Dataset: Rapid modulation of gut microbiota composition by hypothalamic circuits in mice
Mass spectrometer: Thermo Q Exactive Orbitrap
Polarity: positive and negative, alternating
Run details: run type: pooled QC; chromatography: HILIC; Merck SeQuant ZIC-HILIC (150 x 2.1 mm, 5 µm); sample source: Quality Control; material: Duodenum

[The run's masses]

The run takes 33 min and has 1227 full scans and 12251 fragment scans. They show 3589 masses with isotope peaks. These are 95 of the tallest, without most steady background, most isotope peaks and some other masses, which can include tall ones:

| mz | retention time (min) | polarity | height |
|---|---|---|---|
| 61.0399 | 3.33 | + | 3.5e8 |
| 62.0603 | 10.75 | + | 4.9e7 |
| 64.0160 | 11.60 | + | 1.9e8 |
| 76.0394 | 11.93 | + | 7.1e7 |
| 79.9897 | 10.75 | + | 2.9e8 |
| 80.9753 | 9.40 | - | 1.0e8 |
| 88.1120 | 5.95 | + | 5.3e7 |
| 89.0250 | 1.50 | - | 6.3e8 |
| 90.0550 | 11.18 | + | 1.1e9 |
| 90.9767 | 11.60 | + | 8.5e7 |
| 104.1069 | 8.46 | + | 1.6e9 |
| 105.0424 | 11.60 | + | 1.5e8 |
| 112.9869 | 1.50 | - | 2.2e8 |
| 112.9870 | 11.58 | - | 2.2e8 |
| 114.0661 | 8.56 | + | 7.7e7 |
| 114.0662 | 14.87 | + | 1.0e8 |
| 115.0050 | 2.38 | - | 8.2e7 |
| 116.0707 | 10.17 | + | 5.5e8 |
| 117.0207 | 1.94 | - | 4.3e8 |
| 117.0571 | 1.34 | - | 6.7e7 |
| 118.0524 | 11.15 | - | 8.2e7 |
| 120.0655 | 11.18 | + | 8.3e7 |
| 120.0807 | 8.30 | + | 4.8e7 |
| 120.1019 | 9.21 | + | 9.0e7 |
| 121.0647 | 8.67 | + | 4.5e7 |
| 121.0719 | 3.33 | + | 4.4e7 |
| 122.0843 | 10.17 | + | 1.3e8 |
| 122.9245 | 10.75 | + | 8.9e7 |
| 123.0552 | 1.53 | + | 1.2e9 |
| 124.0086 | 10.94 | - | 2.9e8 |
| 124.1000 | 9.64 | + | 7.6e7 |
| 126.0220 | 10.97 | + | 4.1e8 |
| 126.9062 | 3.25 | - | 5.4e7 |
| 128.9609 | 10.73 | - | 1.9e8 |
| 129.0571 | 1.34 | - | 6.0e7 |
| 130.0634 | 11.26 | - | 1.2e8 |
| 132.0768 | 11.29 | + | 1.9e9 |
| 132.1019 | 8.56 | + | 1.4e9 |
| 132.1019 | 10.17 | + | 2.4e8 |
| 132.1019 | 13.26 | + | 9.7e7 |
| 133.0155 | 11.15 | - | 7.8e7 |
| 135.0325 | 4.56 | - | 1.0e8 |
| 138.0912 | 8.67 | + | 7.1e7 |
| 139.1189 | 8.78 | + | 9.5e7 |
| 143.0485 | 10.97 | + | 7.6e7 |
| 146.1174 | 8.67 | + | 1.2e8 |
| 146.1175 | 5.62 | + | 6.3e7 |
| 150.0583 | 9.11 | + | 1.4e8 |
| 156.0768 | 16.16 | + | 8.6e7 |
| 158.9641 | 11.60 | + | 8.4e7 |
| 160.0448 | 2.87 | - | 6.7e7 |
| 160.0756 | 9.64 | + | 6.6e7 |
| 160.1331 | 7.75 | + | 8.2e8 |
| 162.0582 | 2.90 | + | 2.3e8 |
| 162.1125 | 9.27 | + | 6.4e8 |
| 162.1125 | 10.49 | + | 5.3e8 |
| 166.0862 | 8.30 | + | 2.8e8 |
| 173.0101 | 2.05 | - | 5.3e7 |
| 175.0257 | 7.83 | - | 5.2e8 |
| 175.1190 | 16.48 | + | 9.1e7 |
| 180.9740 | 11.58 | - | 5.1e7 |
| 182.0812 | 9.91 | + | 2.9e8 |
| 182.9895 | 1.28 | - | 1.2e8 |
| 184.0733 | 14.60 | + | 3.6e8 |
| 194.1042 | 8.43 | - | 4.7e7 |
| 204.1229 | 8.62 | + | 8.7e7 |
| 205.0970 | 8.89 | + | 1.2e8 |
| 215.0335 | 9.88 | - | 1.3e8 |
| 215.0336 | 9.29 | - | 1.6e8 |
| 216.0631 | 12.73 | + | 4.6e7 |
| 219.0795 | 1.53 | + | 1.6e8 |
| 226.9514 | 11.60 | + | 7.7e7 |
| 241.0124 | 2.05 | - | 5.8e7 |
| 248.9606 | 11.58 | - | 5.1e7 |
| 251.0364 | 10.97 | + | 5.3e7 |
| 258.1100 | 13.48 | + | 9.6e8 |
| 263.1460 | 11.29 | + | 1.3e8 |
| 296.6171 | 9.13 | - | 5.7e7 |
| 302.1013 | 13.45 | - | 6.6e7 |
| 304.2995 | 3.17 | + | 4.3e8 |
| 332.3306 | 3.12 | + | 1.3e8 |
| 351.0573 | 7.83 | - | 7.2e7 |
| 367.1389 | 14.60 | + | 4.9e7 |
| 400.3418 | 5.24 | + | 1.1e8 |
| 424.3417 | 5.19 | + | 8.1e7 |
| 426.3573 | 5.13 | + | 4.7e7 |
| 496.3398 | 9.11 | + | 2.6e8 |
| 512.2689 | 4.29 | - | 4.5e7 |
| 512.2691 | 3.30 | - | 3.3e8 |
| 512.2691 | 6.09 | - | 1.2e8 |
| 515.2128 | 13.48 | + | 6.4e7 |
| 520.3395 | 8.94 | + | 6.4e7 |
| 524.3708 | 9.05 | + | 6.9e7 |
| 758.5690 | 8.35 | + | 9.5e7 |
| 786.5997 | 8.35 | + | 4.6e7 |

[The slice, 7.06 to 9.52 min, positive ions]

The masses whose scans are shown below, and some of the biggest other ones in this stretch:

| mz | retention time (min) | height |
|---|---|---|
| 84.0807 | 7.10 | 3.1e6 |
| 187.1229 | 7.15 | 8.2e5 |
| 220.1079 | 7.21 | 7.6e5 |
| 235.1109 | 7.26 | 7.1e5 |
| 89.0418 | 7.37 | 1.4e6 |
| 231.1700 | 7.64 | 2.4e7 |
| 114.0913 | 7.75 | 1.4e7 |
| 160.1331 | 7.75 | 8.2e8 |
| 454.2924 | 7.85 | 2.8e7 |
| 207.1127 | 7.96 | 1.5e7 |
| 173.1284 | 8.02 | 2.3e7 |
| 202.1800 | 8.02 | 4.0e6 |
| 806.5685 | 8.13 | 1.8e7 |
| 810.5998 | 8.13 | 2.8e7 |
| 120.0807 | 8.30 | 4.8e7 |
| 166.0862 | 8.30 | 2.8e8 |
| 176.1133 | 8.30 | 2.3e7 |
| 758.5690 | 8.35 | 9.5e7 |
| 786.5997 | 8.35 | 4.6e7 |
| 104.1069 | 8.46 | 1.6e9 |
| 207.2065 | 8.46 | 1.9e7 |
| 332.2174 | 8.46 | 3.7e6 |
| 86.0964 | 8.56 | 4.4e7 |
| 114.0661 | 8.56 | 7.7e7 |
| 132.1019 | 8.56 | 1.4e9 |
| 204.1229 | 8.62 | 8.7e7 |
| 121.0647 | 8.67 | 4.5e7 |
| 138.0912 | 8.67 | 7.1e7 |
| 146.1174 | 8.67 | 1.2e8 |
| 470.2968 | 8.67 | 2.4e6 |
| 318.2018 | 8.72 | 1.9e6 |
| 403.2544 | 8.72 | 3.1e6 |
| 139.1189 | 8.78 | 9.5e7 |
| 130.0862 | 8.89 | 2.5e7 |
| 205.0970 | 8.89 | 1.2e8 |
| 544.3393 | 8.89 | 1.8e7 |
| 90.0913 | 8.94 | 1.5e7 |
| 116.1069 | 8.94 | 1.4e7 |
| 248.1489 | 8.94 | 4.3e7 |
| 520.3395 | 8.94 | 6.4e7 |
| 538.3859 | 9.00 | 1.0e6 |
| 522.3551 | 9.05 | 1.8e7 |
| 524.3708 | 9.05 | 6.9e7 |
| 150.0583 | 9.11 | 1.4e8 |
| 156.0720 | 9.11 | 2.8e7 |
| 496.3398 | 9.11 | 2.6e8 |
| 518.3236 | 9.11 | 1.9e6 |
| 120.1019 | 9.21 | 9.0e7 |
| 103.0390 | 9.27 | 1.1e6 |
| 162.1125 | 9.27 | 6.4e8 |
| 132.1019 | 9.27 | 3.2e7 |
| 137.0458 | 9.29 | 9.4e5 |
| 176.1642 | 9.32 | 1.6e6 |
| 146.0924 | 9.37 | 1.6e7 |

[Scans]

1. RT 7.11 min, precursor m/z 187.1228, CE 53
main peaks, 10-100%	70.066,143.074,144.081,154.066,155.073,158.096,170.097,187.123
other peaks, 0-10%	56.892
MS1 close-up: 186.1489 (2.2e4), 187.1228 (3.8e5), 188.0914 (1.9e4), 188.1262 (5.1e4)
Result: Likely formula C12H14N2 ([M+H]+, ion C12H15N2+).
Peaks: 187.123 C12H15N2+ precursor | 170.097 C12H12N+ (NH3 lost) | 158.096 C11H12N+ (CH3N lost) | 155.073 C11H9N+• | 144.081 C10H10N+ (C2H5N lost) | 143.074 C10H9N+• | 70.066 C4H8N+
Chance of each structure for C12H14N2 [M+H]+: Tetrahydroharman, CC1NCCc2c1[nH]c1ccccc21 (25%) | not listed (75%)

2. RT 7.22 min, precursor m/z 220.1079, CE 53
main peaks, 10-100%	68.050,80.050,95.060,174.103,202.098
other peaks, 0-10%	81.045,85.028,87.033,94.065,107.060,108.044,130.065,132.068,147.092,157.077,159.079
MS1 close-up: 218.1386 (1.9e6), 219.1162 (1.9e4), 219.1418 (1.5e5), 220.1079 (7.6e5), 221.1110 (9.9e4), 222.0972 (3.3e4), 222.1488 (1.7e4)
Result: Likely formula C11H13N3O2 ([M+H]+, ion C11H14N3O2+).
Peaks: 202.098 C11H12N3O+ (H2O lost) | 174.103 C10H12N3+ (CH2O2 lost) | 157.077 C10H9N2+ (CH5NO2 lost) | 147.092 C9H11N2+ (C2H3NO2 lost) | 130.065 C9H8N+ (C2H6N2O2 lost) | 108.044 C6H6NO+ | 107.060 C6H7N2+ | 95.060 C5H7N2+ | 94.065 C6H8N+ | 85.028 C4H5O2+ | 81.045 C4H5N2+ | 80.050 C5H6N+ | 68.050 C4H6N+
Chance of each structure for C11H13N3O2 [M+H]+: O=Cc1ccc(CO)n1CCc1c[nH]cn1 (in silico) (15%) | 2-(1H-imidazol-5-yl)-4-(1H-pyrrol-3-yl)butanoic acid, O=C(O)C(CCc1cc[nH]c1)c1cnc[nH]1 (3%) | not listed (82%)

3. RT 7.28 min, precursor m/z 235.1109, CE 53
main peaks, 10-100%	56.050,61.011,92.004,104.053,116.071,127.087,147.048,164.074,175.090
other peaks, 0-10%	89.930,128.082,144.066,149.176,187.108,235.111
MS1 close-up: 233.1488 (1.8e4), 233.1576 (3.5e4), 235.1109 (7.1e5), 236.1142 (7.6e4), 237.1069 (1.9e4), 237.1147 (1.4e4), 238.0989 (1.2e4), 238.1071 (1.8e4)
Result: Likely formula C9H18N2O3S ([M+H]+, ion C9H19N2O3S+). Likely class: Carboxylic acids and derivatives.
Peaks: 235.111 C9H19N2O3S+ precursor | 187.108 C8H15N2O3+ (CH4S lost) | 175.090 C7H15N2OS+ (C2H4O2 lost) | 164.074 C6H14NO2S+ (C3H5NO lost) | 147.048 C6H11O2S+ (C3H8N2O lost) | 144.066 C6H10NO3+ (C3H9NS lost) | 127.087 C6H11N2O+ | 116.071 C5H10NO2+ | 104.053 C4H10NS+ | 61.011 C2H5S+ | 56.050 C3H6N+
Chance of each structure for C9H18N2O3S [M+H]+: COC(=O)C(CCSC)NC(=O)C(C)N (in silico) (20%) | not listed (80%)

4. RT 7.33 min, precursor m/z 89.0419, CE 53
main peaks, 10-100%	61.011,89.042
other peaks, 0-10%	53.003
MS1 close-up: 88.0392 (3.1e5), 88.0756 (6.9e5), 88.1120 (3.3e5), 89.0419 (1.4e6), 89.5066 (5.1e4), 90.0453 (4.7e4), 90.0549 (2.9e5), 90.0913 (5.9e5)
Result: Composition C4H9S+; not identified further.
Peaks: 89.042 C4H9S+ precursor | 61.011 C2H5S+ (C2H4 lost)

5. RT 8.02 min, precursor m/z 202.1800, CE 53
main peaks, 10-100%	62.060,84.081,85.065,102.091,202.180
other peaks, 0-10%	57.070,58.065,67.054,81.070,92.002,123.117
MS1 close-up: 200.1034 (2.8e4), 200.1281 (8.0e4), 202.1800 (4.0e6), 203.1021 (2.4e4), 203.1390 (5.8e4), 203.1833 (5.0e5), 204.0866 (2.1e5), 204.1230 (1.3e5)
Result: Putatively 4-Hydroxy-1-(2-hydroxyethyl)-2,2,6,6-tetramethylpiperidine (C11H23NO2, [M+H]+): CC1(C)CC(O)CC(C)(C)N1CCO.
Peaks: 202.180 C11H24NO2+ precursor | 123.117 C9H15+ | 102.091 C5H12NO+ | 85.065 C5H9O+ | 84.081 C5H10N+ tetrahydropyridinium (piperidine type) | 81.070 C6H9+ | 67.054 C5H7+ | 62.060 C2H8NO+ | 58.065 C3H8N+ | 57.070 C4H9+

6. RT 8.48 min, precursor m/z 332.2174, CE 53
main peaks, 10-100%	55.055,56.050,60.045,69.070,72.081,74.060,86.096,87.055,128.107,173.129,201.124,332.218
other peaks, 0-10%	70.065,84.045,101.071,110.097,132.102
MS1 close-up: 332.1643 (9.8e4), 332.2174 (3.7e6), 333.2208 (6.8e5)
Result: Likely formula C15H29N3O5 ([M+H]+, ion C15H30N3O5+). Likely class: Carboxylic acids and derivatives.
Peaks: 332.218 C15H30N3O5+ precursor | 201.124 C9H17N2O3+ | 173.129 C8H17N2O2+ | 132.102 C6H14NO2+ | 128.107 C7H14NO+ | 110.097 C7H12N+ | 101.071 C4H9N2O+ | 87.055 C3H7N2O+ | 86.096 C5H12N+ | 74.060 C3H8NO+ | 72.081 C4H10N+ | 70.065 C4H8N+ | 69.070 C5H9+ | 60.045 C2H6NO+ | 56.050 C3H6N+ | 55.055 C4H7+

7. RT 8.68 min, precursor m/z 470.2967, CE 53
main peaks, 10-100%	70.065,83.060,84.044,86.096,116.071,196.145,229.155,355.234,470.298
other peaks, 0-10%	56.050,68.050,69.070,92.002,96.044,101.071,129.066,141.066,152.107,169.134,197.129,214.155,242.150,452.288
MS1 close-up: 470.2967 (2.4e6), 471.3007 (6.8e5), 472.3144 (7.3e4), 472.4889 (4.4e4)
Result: Likely formula C22H39N5O6 ([M+H]+, ion C22H40N5O6+).
Peaks: 470.298 C22H40N5O6+ precursor | 355.234 C17H31N4O4+ | 229.155 C11H21N2O3+ | 214.155 C10H20N3O2+ | 197.129 C10H17N2O2+ | 196.145 C10H18N3O+ | 152.107 C9H14NO+ | 141.066 C6H9N2O2+ | 129.066 C5H9N2O2+ | 116.071 C5H10NO2+ | 101.071 C4H9N2O+ | 86.096 C5H12N+ | 84.044 C4H6NO+ | 83.060 C4H7N2+ | 70.065 C4H8N+ | 56.050 C3H6N+
Chance of each structure for C22H39N5O6 [M+H]+: Gln-Leu-Leu-Pro, CC(C)CC(NC(=O)C(N)CCC(N)=O)C(=O)NC(CC(C)C)C(=O)N1CCCC1C(=O)O (23%) | not listed (77%)

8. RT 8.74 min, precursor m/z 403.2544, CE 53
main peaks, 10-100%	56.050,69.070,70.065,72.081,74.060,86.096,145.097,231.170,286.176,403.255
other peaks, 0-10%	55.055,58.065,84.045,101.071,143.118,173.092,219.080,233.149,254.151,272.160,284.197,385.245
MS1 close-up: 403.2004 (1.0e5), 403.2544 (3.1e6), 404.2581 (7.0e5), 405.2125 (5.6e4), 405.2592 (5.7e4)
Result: Likely formula C18H34N4O6 ([M+H]+, ion C18H35N4O6+).
Peaks: 403.255 C18H35N4O6+ precursor | 385.245 C18H33N4O5+ (H2O lost) | 286.176 C13H24N3O4+ | 284.197 C14H26N3O3+ | 272.160 C12H22N3O4+ | 233.149 C10H21N2O4+ | 231.170 C11H23N2O3+ | 173.092 C7H13N2O3+ | 145.097 C6H13N2O2+ | 143.118 C7H15N2O+ | 101.071 C4H9N2O+ | 86.096 C5H12N+ | 74.060 C3H8NO+ | 72.081 C4H10N+ | 70.065 C4H8N+ | 69.070 C5H9+ | 56.050 C3H6N+ | 55.055 C4H7+
Chance of each structure for C18H34N4O6 [M+H]+: CCC(C)C(NC(=O)C(C)NC(=O)C(N)C(C)O)C(=O)NC(C(=O)O)C(C)C (in silico) (15%) | not listed (85%)

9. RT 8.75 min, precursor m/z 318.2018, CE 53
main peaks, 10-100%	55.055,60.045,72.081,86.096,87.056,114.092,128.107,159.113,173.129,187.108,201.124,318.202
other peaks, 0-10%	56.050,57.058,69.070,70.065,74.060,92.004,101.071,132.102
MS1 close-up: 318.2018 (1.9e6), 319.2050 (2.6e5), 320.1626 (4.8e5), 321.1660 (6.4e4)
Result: Likely formula C14H27N3O5 ([M+H]+, ion C14H28N3O5+). Likely class: Carboxylic acids and derivatives.
Peaks: 318.202 C14H28N3O5+ precursor | 201.124 C9H17N2O3+ | 187.108 C8H15N2O3+ | 173.129 C8H17N2O2+ | 159.113 C7H15N2O2+ | 128.107 C7H14NO+ | 114.092 C6H12NO+ | 87.056 C3H7N2O+ | 86.096 C5H12N+ | 74.060 C3H8NO+ | 72.081 C4H10N+ | 70.065 C4H8N+ | 69.070 C5H9+ | 60.045 C2H6NO+ | 56.050 C3H6N+ | 55.055 C4H7+
Chance of each structure for C14H27N3O5 [M+H]+: Ser-Val-Leu, CC(C)CC(NC(=O)C(NC(=O)C(N)CO)C(C)C)C(=O)O (12%) | Ser-Leu-Val, CC(C)CC(NC(=O)C(N)CO)C(=O)NC(C(=O)O)C(C)C (6%) | Ser-Val-Ile, CCC(C)C(NC(=O)C(NC(=O)C(N)CO)C(C)C)C(=O)O (4%) | not listed (78%)

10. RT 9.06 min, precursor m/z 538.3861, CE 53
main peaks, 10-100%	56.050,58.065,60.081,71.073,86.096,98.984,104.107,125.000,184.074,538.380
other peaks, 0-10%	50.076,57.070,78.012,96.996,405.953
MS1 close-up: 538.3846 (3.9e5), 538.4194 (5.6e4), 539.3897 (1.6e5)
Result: LPC 19:0, C27H56NO7P, [M+H]+; lysophosphatidylcholine by its class-specific fragments.
Peaks: 184.074 C5H15NO4P+ | 125.000 C2H6O4P+ | 104.107 C5H14NO+ | 98.984 H4O4P+ | 86.096 C5H12N+ | 60.081 C3H10N+ | 58.065 C3H8N+ | 57.070 C4H9+ | 56.050 C3H6N+

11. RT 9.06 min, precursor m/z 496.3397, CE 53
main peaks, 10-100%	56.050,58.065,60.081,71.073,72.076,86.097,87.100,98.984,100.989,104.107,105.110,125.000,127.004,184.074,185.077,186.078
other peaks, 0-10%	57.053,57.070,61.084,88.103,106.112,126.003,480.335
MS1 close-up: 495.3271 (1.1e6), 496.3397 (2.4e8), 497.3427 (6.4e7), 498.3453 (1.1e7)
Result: lysophosphatidylcholine; LPC 16:0; C24H50NO7P; [M+H]+. The spectrum gives chain length, not branching or attachment site.
Peaks: 184.074 C5H15NO4P+ | 125.000 C2H6O4P+ | 104.107 C5H14NO+ | 98.984 H4O4P+ | 86.097 C5H12N+ | 60.081 C3H10N+ | 58.065 C3H8N+ | 57.070 C4H9+ | 56.050 C3H6N+

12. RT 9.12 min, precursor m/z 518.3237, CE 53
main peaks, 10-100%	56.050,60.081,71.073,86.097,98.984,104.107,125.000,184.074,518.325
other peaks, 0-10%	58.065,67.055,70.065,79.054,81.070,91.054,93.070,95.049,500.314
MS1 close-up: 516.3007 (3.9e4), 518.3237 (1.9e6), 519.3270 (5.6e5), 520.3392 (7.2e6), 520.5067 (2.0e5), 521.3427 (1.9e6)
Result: Comes out with scan 11, and together they fit one molecule, C24H50NO7P, as [M+H]+ there and [M+Na]+ here. From this scan alone: Composition C26H49NO7P+; not identified further. Likely class: Glycerophospholipids.
Peaks: 518.325 C26H49NO7P+ precursor | 184.074 C5H15NO4P+ | 125.000 C2H6O4P+ | 104.107 C5H14NO+ | 98.984 H4O4P+ | 91.054 C7H7+ | 86.097 C5H12N+ | 81.070 C6H9+ | 79.054 C6H7+ | 70.065 C4H8N+ | 67.055 C5H7+ | 60.081 C3H10N+ | 58.065 C3H8N+ | 56.050 C3H6N+

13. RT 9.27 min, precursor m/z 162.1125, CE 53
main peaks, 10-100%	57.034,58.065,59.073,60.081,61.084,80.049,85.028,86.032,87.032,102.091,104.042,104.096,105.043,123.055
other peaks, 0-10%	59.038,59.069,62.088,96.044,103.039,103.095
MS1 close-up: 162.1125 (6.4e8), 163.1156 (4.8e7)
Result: Composition C7H16NO3+; not identified further. Likely class: Organonitrogen compounds.
Peaks: 103.039 C4H7O3+ (C3H9N lost) | 102.091 C5H12NO+ (C2H4O2 lost) | 96.044 C5H6NO+ | 85.028 C4H5O2+ | 80.049 C5H6N+ | 60.081 C3H10N+ | 58.065 C3H8N+ | 57.034 C3H5O+

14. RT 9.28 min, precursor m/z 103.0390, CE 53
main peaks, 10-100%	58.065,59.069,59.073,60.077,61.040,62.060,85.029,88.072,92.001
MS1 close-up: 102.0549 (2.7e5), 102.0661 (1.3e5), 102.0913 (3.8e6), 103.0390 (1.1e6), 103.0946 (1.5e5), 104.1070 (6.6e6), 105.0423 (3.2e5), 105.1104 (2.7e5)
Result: Best ion formula, uncertain: C4H7O3+. May be an in-source fragment.

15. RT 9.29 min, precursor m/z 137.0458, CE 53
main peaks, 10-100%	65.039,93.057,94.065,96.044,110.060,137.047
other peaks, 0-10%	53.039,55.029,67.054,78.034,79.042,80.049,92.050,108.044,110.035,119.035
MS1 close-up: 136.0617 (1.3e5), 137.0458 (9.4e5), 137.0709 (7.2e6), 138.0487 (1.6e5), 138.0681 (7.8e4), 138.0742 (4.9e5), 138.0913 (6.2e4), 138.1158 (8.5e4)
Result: Low-mass fragments fit 110.035 C4H4N3O+, 96.044 C5H6NO+, 92.050 C6H6N+, 78.034 C5H4N+, 67.054 C5H7+, 65.039 C5H5+. The spectrum may be mixed.

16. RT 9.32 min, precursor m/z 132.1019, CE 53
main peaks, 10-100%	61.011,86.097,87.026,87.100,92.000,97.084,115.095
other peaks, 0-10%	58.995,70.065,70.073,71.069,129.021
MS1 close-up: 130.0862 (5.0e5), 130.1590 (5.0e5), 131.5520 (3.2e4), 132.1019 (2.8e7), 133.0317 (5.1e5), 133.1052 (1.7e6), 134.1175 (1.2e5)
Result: Likely formula C6H13NO2 ([M+H]+, ion C6H14NO2+). Some main peaks are unassigned, so the spectrum may be mixed.

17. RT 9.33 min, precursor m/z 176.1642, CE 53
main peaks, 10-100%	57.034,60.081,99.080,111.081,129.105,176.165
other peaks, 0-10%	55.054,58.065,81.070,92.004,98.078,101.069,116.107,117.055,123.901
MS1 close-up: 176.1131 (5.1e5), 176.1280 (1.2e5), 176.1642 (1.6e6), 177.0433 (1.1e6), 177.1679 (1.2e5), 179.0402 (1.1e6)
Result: Best ion formula, uncertain: C9H22NO2+.
Peaks: 176.165 C9H22NO2+ precursor | 99.080 C6H11O+ | 81.070 C6H9+ | 60.081 C3H10N+ | 57.034 C3H5O+ | 55.054 C4H7+
Chance of each structure for C9H22NO2 [M]+: CCC(O)CC(O)C[N+](C)(C)C (in silico) (9%) | 5,6-dihydroxyhexyl(trimethyl)azanium, C[N+](C)(C)CCCCC(O)CO (7%) | Muscaridine, CC(O)C(O)CCC[N+](C)(C)C (4%) | CCCC(O)C(O)C[N+](C)(C)C (in silico) (3%) | not listed (77%)

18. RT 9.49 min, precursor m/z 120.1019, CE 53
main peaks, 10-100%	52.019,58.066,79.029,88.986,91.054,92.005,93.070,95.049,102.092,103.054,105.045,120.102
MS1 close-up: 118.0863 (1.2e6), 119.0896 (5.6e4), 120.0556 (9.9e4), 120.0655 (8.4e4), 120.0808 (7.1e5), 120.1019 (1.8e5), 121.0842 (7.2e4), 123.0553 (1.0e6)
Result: Best ion formula, uncertain: C5H14NO2+. The spectrum may be mixed.

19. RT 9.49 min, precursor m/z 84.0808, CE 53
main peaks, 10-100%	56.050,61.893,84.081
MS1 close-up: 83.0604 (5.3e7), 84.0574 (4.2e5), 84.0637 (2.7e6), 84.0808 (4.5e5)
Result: Likely formula C5H9N ([M+H]+, ion C5H10N+). A better scan would help confirm this. The spectrum may be mixed.
Peaks: 84.081 C5H10N+ precursor | 56.050 C3H6N+ (C2H4 lost)
Chance of each structure for C5H9N [M+H]+: Pentanenitrile, CCCCC#N (23%) | 2-Methylbutyronitrile, CCC(C)C#N (4%) | not listed (73%)

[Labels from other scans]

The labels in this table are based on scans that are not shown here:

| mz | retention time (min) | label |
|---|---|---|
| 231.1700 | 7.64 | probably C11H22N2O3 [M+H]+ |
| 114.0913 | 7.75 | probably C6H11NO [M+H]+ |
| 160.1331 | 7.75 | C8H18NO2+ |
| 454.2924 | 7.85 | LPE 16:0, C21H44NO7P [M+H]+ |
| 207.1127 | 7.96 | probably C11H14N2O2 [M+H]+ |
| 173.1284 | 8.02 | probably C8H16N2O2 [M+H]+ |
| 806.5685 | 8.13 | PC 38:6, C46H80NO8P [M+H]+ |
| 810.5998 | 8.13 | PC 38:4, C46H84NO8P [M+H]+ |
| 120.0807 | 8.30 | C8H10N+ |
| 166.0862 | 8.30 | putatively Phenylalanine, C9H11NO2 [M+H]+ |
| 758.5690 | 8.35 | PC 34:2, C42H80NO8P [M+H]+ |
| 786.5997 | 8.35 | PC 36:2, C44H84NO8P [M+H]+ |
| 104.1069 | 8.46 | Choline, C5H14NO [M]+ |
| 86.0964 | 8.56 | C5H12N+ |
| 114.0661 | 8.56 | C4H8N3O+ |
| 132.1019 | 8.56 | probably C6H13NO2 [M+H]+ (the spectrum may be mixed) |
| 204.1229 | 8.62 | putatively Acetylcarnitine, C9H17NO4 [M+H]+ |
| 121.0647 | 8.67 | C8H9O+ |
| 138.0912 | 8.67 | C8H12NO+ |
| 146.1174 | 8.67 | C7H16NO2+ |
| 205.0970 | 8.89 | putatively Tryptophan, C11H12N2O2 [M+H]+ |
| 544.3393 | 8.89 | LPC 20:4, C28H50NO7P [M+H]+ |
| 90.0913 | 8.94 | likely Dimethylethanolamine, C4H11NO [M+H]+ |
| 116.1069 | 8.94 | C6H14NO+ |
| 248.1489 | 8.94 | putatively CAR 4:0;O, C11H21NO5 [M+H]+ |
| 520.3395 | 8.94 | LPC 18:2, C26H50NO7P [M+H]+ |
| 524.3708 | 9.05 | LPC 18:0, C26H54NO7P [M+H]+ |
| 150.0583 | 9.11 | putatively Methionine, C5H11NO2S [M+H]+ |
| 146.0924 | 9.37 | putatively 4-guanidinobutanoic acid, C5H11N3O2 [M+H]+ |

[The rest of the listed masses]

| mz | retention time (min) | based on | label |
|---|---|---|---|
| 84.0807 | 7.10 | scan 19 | probably C5H9N [M+H]+ (the spectrum may be mixed) |
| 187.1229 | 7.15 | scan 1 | probably C12H14N2 [M+H]+ |
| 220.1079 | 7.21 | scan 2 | probably C11H13N3O2 [M+H]+ |
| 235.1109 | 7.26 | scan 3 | probably C9H18N2O3S [M+H]+ |
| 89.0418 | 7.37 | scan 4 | C4H9S+ |
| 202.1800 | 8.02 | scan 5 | putatively 4-Hydroxy-1-(2-hydroxyethyl)-2,2,6,6-tetramethylpiperidine, C11H23NO2 [M+H]+, usually a lab contaminant |
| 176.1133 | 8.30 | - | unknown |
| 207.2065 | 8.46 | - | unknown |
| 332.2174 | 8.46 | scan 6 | probably C15H29N3O5 [M+H]+ |
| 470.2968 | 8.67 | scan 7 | probably C22H39N5O6 [M+H]+ |
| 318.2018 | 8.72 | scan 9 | probably C14H27N3O5 [M+H]+ |
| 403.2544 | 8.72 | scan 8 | probably C18H34N4O6 [M+H]+ |
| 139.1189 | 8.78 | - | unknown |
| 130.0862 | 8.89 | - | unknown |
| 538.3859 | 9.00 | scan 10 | LPC 19:0, C27H56NO7P [M+H]+ |
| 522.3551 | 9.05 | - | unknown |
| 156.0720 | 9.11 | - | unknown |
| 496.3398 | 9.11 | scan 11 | LPC 16:0, C24H50NO7P [M+H]+ |
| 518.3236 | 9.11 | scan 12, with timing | C26H49NO7P+, though it may just be [M+Na]+ of the molecule that gives 496.3398 (LPC 16:0) |
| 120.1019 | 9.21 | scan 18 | tentatively C5H14NO2+ (the spectrum may be mixed) |
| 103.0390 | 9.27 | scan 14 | tentatively C4H7O3+ |
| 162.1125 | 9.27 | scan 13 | C7H16NO3+ |
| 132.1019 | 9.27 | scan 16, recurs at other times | probably C6H13NO2 [M+H]+ (the spectrum may be mixed) (perhaps background, or a peak's tail) |
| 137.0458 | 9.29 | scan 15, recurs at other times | unknown (perhaps background, or a peak's tail) |
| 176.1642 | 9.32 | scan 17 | tentatively C9H22NO2+ |